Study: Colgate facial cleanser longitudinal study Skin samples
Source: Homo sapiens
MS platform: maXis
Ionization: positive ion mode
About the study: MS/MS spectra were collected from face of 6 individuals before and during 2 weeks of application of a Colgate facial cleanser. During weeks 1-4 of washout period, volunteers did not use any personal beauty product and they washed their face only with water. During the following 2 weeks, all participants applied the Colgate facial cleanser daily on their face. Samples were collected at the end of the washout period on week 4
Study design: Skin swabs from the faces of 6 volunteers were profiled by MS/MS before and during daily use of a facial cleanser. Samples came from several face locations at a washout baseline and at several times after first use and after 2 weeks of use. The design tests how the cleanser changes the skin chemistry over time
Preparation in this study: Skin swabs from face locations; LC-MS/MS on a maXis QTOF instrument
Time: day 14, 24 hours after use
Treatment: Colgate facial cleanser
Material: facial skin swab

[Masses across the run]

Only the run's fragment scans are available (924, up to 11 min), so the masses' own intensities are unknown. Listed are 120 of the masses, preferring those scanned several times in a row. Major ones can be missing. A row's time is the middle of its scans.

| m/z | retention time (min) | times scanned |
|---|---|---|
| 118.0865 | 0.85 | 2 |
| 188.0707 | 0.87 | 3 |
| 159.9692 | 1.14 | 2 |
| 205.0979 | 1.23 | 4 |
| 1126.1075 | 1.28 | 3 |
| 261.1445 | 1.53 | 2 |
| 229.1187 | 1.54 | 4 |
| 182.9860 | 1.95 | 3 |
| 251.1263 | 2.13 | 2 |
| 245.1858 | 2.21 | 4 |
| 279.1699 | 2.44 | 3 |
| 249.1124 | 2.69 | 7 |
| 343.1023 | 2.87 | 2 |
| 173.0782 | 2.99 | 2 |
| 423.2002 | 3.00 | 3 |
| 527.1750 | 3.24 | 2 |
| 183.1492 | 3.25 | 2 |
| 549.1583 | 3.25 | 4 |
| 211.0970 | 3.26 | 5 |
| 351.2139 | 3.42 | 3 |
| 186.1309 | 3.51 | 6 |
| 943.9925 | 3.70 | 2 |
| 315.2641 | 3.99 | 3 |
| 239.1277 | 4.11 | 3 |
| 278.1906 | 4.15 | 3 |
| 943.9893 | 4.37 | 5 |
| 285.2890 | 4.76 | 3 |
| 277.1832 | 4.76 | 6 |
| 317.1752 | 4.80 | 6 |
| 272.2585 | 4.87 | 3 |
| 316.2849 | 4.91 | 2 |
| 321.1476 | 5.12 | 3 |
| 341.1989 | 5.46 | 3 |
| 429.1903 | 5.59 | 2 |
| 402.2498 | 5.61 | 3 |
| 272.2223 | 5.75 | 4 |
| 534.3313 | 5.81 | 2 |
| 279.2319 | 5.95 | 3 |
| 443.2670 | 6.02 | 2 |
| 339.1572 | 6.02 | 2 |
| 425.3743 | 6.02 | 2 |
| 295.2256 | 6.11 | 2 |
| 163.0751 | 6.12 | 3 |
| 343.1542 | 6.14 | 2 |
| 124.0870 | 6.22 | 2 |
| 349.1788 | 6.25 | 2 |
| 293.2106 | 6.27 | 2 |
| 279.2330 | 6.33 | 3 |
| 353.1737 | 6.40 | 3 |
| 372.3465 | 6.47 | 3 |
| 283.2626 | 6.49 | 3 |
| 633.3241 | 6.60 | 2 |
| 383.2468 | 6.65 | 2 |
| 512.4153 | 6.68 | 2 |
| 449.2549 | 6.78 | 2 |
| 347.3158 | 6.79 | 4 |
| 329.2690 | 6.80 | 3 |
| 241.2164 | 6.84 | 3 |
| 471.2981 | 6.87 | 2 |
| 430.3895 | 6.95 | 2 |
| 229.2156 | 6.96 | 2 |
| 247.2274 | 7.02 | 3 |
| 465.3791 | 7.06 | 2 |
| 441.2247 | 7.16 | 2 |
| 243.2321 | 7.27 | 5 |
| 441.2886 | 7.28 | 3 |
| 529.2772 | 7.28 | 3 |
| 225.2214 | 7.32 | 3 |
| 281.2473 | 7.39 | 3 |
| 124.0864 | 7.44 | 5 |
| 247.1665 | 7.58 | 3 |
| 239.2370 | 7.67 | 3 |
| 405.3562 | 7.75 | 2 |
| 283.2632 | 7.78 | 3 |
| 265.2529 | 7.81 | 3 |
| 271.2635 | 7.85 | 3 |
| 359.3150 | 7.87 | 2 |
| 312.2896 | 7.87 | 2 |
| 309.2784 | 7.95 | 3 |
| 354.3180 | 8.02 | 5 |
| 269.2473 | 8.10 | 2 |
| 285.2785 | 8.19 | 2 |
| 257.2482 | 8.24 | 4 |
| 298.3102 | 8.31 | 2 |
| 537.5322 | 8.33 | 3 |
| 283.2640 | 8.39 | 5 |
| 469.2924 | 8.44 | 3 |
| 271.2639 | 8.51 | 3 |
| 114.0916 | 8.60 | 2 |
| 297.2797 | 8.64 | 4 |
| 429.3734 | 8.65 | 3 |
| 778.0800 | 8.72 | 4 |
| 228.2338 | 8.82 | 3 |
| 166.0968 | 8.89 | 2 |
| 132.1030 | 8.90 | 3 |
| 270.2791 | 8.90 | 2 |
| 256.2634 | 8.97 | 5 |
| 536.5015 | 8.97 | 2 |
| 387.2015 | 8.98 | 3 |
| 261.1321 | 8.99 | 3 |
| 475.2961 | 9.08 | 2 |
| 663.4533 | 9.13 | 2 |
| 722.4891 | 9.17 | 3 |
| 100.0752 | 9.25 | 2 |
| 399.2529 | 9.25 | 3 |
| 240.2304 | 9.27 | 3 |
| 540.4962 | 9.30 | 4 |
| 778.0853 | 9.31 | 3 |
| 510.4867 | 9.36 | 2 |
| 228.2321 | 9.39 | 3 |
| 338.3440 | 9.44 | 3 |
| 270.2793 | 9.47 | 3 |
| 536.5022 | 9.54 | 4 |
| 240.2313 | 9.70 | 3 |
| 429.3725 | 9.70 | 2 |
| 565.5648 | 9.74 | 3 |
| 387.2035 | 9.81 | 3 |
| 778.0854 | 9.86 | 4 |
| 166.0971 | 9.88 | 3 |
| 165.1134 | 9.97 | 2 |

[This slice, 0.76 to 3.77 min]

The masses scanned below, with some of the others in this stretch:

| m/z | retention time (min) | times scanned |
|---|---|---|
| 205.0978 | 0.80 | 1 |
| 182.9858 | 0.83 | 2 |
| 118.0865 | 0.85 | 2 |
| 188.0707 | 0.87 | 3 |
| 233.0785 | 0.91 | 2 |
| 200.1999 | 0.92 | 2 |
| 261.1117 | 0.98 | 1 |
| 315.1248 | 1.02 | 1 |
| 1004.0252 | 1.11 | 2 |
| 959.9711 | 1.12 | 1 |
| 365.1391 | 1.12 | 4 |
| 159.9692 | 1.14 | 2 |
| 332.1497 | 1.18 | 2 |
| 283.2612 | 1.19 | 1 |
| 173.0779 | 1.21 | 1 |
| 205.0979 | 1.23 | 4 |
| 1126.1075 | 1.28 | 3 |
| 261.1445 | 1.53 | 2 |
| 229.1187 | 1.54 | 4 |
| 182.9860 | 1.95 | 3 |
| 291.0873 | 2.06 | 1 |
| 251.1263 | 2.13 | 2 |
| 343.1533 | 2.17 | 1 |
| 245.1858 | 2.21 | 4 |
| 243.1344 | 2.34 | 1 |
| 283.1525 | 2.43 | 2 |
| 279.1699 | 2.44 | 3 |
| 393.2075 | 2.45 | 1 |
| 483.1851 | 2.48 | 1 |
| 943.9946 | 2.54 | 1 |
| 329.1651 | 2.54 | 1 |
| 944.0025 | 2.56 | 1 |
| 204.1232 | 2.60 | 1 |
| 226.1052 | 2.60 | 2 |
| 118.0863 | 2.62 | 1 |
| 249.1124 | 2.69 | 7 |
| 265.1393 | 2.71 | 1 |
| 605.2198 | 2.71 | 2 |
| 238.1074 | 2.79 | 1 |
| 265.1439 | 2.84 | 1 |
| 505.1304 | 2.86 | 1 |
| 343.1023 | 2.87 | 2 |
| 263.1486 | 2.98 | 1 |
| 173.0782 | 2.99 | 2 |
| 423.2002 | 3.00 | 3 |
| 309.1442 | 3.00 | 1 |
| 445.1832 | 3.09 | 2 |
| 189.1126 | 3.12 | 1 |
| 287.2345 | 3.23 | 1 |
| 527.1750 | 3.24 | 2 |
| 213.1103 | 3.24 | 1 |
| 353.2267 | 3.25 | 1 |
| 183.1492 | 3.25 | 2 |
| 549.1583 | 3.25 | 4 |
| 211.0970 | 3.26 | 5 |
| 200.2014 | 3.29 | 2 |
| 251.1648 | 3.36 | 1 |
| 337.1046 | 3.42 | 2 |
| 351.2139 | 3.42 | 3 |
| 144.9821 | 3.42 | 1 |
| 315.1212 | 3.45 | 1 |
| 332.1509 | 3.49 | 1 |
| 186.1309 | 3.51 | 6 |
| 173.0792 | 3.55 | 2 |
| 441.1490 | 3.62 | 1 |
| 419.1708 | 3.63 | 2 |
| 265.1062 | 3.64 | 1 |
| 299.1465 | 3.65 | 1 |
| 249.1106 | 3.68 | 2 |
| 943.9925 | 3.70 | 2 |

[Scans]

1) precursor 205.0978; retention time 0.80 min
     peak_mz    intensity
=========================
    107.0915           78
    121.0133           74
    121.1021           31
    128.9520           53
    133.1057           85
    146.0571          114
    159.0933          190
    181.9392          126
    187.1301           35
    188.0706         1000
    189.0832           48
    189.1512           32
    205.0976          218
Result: [M+H]+ of C11H12N2O2; a weak lead is Tryptophan, NC(Cc1c[nH]c2ccccc12)C(=O)O or something close to it. This scan alone may not settle the call. Estimated probability 0.62.
Peaks:
  188.0706 C11H10NO2+
  205.0976 C11H13N2O2+ precursor
Ranked candidates for C11H12N2O2 [M+H]+:
  41% Tryptophan, NC(Cc1c[nH]c2ccccc12)C(=O)O
  9% 2-(1H-indol-3-ylmethylamino)acetic acid, O=C(O)CNCc1c[nH]c2ccccc12
  50% other

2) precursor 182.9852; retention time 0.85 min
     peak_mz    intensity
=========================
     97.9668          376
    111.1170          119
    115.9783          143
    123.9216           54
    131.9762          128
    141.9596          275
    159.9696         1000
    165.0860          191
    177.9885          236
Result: Likely inorganic or metal-containing ion. Estimated probability 0.80.

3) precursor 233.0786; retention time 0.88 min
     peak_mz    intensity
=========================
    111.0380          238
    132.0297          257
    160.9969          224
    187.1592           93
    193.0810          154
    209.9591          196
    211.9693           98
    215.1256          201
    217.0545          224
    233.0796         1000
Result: Tentative composition C11H14NaO4+. This scan alone may not settle the call.

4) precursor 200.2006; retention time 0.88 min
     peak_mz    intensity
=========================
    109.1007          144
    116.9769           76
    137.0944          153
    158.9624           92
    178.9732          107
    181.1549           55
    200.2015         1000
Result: Tentative composition C12H26NO+.

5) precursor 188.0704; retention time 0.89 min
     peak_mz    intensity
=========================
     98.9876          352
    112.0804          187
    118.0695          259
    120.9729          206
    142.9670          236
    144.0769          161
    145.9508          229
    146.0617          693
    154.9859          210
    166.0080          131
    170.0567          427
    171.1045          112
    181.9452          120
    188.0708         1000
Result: Elutes with scan 1, and together they fit one molecule, C11H12N2O2, as [M+H]+ there and [M+H-NH3]+ here. The ion is then C11H10NO2+.

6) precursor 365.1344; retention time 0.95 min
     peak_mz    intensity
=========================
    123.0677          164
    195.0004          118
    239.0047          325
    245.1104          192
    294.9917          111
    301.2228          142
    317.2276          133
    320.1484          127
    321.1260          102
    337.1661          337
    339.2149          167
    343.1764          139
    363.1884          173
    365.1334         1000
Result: Ion formula C20H22NaO5+; adduct and structure open. Another ion of the same compound would help confirm this. Some main peaks are unassigned, so the spectrum may be mixed.

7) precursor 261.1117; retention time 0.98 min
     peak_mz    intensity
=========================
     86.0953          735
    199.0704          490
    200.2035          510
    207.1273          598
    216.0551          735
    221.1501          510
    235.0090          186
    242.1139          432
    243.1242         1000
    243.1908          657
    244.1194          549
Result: Losses from the precursor: C2H7N to 216.0551. Small ions: 86.0953 C5H12N+. Possible markers: 86.0953 (leucine or isoleucine immonium).

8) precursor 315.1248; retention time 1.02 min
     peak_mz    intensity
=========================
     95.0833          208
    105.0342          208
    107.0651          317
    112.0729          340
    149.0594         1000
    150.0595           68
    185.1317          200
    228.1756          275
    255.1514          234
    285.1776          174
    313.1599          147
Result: Tentative composition C18H19O5+. This scan alone may not settle the call.

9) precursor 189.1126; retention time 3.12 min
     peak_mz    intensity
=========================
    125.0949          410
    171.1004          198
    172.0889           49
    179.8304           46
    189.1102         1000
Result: Ion C9H17O4+, likely [M+H]+ of C9H16O4; structure open. Estimated probability 0.74.
Peaks:
  125.0949 C8H13O+
  171.1004 C9H15O3+
  189.1102 C9H17O4+ precursor
Ranked candidates for C9H16O4 [M+H]+:
  32% Azelaic acid, O=C(O)CCCCCCCC(=O)O
  68% other

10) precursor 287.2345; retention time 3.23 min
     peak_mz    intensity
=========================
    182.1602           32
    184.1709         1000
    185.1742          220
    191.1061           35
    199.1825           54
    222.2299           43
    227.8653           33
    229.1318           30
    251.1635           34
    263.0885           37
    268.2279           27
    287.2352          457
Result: Tentative composition C15H31N2O3+. This scan alone may not settle the call.

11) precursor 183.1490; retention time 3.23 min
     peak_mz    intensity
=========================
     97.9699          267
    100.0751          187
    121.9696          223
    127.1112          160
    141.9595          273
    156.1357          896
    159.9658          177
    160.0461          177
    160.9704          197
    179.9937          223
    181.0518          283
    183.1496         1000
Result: Ion formula C10H19N2O+; adduct and structure open. This scan alone may not settle the call. Some main peaks are unassigned, so the spectrum may be mixed.

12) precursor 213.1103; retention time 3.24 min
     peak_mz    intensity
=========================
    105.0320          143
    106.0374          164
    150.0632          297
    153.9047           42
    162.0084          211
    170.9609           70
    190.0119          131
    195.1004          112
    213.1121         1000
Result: Tentative composition C11H17O4+. This scan alone may not settle the call.

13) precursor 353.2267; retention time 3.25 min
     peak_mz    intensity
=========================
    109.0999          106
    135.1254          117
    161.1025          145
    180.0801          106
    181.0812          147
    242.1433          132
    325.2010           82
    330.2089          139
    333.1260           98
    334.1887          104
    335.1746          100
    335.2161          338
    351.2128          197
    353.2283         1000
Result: Formula candidates: C15H33N2O7+, score 0.65. If right, neutral C15H32N2O7, [M+H]+. If C15H33N2O7+: assigned product ions: 335.2161 C15H31N2O6+, 181.0812 C5H13N2O5+, 180.0801 C13H10N+, 109.0999 C8H13+. Losses from the precursor: H2O to 335.2161.

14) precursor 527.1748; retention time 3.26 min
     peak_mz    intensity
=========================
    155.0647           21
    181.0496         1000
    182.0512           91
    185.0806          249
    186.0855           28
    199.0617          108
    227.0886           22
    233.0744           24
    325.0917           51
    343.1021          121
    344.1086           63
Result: [M+H]+ of C24H30O13; a weak lead is COc1cc(C(=O)OCC2OC(Oc3cc(OC)c(OC)c(OC)c3)C(O)C(O)C2O)cc(OC)c1O or something close to it. Estimated probability 0.53.
Peaks:
  181.0496 C9H9O4+
  185.0806 C9H13O4+
  325.0917 C15H17O8+
  343.1021 C15H19O9+
Ranked candidates for C24H30O13 [M+H]+:
  12% COc1cc(C(=O)OCC2OC(Oc3cc(OC)c(OC)c(OC)c3)C(O)C(O)C2O)cc(OC)c1O
  4% COc1cc(OC)c(OC2OC(COC(=O)c3cc(OC)c(O)c(OC)c3)C(O)C(O)C2O)c(OC)c1 (in silico)
  84% other

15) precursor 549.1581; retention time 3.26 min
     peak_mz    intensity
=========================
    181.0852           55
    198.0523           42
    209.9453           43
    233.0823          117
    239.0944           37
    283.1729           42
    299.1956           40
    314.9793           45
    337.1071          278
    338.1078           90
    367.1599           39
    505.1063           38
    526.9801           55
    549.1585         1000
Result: Appears at about the same time as scan 14, and together they fit one molecule, C24H30O13, as [M+H]+ there and [M+Na]+ here. So this ion is probably C24H30NaO13+.

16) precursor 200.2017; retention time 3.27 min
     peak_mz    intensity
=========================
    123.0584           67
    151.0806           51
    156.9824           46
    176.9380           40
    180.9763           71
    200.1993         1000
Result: Tentative composition C12H26NO+.

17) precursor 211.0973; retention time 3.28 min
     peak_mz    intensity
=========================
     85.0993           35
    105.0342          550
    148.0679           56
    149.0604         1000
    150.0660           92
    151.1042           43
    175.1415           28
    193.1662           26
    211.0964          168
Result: [M+H]+ of C11H14O4, probably 2-(2-Hydroxyethoxy)ethyl benzoate, O=C(OCCOCCO)c1ccccc1. Estimated probability 0.75. Likely class: Benzene and substituted derivatives.
Peaks:
  105.0342 C7H5O+ benzoyl
  149.0604 C9H9O2+ (*CCOC(=O)c1ccccc1)
  211.0964 C11H15O4+ precursor
Ranked candidates for C11H14O4 [M+H]+:
  75% 2-(2-Hydroxyethoxy)ethyl benzoate, O=C(OCCOCCO)c1ccccc1
  25% other

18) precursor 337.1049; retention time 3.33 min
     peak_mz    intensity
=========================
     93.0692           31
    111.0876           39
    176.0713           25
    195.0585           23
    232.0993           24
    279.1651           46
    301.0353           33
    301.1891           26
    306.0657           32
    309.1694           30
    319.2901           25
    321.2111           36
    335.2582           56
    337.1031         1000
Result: Tentative composition C18H18NaO5+. Another ion of the same compound would help confirm this.

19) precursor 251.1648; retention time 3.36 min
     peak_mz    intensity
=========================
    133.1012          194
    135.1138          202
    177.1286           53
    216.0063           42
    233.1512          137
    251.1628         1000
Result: Ion formula C15H23O3+; adduct and structure open. This scan alone may not settle the call.

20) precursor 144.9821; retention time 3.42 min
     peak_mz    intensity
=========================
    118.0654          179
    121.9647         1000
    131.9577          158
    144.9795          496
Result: Tentative composition C5H2N2NaS+. This scan alone may not settle the call. Some main peaks are unassigned, so the spectrum may be mixed.

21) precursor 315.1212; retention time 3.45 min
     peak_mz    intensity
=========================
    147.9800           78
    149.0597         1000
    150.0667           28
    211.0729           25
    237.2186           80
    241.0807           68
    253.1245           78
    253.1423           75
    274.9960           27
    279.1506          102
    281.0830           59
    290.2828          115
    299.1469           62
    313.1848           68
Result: Ion C18H19O5+, likely [M+H]+ of C18H18O5; structure open. This scan alone may not settle the call. Estimated probability 0.77.
Peaks:
  149.0597 C9H9O2+

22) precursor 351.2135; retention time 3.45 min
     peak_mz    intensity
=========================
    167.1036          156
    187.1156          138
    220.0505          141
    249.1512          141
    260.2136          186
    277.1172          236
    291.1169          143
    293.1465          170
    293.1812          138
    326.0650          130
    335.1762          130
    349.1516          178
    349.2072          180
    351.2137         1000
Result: Tentative composition C20H31O5+. This scan alone may not settle the call. Some main peaks are unassigned, so the spectrum may be mixed.

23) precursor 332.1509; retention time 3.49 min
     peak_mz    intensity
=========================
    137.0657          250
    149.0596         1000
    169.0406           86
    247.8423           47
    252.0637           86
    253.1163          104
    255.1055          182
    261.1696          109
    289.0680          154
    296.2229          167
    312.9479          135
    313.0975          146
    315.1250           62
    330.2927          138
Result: Ion formula C18H22NO5+; adduct and structure open. This scan alone may not settle the call.

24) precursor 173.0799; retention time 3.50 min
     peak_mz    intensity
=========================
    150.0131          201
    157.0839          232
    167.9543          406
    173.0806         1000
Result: Tentative composition C8H13O4+. This scan alone may not settle the call.

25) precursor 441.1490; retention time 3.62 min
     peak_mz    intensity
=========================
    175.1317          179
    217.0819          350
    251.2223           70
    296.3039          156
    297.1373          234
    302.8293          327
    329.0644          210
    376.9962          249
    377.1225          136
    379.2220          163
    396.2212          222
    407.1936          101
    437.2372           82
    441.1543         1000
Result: Tentative composition C22H26NaO8+. This scan alone may not settle the call.

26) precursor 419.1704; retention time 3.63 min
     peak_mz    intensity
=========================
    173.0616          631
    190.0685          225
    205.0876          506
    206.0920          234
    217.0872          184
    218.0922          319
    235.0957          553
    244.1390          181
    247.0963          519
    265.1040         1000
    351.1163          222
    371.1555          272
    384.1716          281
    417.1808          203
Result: Ion formula C22H27O8+; adduct and structure open. This scan alone may not settle the call. Some main peaks are unassigned, so the spectrum may be mixed.

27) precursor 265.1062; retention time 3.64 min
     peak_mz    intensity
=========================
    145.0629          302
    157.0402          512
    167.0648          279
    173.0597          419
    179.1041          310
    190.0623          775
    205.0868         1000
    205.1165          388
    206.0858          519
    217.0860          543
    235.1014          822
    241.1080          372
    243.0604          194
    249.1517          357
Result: Tentative composition C14H17O5+.

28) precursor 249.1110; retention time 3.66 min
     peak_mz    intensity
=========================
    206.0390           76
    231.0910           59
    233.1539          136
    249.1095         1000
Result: Ion formula C12H18NaO4+; adduct and structure open. Another ion of the same compound would help confirm this.

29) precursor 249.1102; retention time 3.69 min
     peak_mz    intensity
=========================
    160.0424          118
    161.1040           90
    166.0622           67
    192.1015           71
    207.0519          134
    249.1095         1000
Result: Tentative composition C12H18NaO4+. This scan alone may not settle the call.

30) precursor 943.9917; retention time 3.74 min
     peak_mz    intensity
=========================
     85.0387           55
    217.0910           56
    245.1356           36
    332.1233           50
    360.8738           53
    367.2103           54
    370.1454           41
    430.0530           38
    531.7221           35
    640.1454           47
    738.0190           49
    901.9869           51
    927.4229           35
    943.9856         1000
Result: Losses from the precursor: C2H2O to 901.9869. Small ions: 85.0387 C3H5N2O+.

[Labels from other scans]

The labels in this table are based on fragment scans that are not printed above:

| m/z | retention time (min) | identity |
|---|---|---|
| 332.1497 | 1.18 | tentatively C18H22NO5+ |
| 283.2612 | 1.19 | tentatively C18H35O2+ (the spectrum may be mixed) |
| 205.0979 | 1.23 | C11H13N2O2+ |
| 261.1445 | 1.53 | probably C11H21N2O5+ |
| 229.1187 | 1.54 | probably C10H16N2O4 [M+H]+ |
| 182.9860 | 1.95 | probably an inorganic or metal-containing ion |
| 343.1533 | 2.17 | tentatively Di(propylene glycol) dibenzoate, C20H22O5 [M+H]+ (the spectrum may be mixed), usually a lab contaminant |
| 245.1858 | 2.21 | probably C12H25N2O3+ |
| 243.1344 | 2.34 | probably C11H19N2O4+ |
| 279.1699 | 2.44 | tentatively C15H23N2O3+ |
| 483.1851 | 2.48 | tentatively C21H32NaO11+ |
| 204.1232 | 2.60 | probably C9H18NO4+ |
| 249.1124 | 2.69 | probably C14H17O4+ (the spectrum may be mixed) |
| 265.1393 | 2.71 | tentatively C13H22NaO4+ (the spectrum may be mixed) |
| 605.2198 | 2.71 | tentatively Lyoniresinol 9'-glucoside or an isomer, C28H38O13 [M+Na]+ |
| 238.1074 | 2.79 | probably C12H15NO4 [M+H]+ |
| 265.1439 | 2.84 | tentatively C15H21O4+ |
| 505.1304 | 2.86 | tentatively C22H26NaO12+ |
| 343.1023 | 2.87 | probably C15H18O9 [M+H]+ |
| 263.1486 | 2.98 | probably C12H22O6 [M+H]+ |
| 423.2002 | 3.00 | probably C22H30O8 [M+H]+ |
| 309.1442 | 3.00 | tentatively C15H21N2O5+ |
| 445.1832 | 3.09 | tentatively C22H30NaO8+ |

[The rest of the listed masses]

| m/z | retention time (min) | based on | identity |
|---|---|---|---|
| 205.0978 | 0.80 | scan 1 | tentatively Tryptophan or an isomer, C11H12N2O2 [M+H]+ |
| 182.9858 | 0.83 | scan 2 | probably an inorganic or metal-containing ion |
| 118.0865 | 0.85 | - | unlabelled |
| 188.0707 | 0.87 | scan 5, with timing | probably [M+H-NH3]+ of the molecule that gives 205.0978 (tentatively Tryptophan or an isomer) |
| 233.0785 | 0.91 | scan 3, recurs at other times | tentatively C11H14NaO4+ (perhaps background, or a peak's tail) |
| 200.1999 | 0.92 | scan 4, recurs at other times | tentatively C12H26NO+ (perhaps background, or a peak's tail) |
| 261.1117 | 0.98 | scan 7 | unlabelled |
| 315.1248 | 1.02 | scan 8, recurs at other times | tentatively C18H19O5+ (perhaps background, or a peak's tail) |
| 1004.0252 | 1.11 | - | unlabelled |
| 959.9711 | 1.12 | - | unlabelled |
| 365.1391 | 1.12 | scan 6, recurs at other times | probably C20H22NaO5+ (the spectrum may be mixed) (perhaps background, or a peak's tail) |
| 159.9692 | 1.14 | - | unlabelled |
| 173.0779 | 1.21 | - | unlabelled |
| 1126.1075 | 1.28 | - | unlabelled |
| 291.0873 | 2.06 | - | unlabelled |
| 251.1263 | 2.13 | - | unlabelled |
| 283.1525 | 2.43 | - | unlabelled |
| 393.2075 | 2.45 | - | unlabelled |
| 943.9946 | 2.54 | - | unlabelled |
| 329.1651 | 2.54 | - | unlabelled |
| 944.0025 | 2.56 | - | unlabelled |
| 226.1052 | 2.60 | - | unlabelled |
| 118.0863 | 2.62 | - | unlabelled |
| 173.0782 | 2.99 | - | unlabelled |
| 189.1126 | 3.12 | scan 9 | probably C9H16O4 [M+H]+ |
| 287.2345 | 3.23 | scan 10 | tentatively C15H31N2O3+ |
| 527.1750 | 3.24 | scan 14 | tentatively COc1cc(C(=O)OCC2OC(Oc3cc(OC)c(OC)c(OC)c3)C(O)C(O)C2O)cc(OC)c1O or an isomer, C24H30O13 [M+H]+ |
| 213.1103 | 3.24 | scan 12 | tentatively C11H17O4+ |
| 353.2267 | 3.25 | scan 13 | unlabelled |
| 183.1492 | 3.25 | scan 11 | probably C10H19N2O+ (the spectrum may be mixed) |
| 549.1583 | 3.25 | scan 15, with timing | probably [M+Na]+ of the molecule that gives 527.1750 (C24H30O13) |
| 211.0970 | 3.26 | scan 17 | likely 2-(2-Hydroxyethoxy)ethyl benzoate, C11H14O4 [M+H]+, usually a lab contaminant |
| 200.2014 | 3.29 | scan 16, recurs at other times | tentatively C12H26NO+ (perhaps background, or a peak's tail) |
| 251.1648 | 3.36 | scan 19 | probably C15H23O3+ |
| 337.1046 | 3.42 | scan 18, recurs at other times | tentatively C18H18NaO5+ (perhaps background, or a peak's tail) |
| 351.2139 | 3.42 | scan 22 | tentatively C20H31O5+ (the spectrum may be mixed) |
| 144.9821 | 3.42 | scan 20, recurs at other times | tentatively C5H2N2NaS+ (the spectrum may be mixed) (perhaps background, or a peak's tail) |
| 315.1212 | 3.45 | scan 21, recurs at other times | probably C18H18O5 [M+H]+ (perhaps background, or a peak's tail) |
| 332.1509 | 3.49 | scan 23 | probably C18H22NO5+ |
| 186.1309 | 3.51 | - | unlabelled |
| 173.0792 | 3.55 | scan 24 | tentatively C8H13O4+ |
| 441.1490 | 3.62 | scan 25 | tentatively C22H26NaO8+ |
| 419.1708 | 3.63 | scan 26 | probably C22H27O8+ (the spectrum may be mixed) |
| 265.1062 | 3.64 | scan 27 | tentatively C14H17O5+ |
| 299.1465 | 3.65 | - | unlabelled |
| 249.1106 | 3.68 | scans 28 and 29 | probably C12H18NaO4+ |
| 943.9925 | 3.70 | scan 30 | unlabelled |

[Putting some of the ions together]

- At 0.80 min, 2 masses probably come from one molecule, tentatively Tryptophan or an isomer (C11H12N2O2): 205.0978 [M+H]+ and 188.0707 [M+H-NH3]+.
- At 3.24 min, 2 masses probably come from one molecule, tentatively COc1cc(C(=O)OCC2OC(Oc3cc(OC)c(OC)c(OC)c3)C(O)C(O)C2O)cc(OC)c1O or an isomer (C24H30O13): 527.1750 [M+H]+ and 549.1583 [M+Na]+.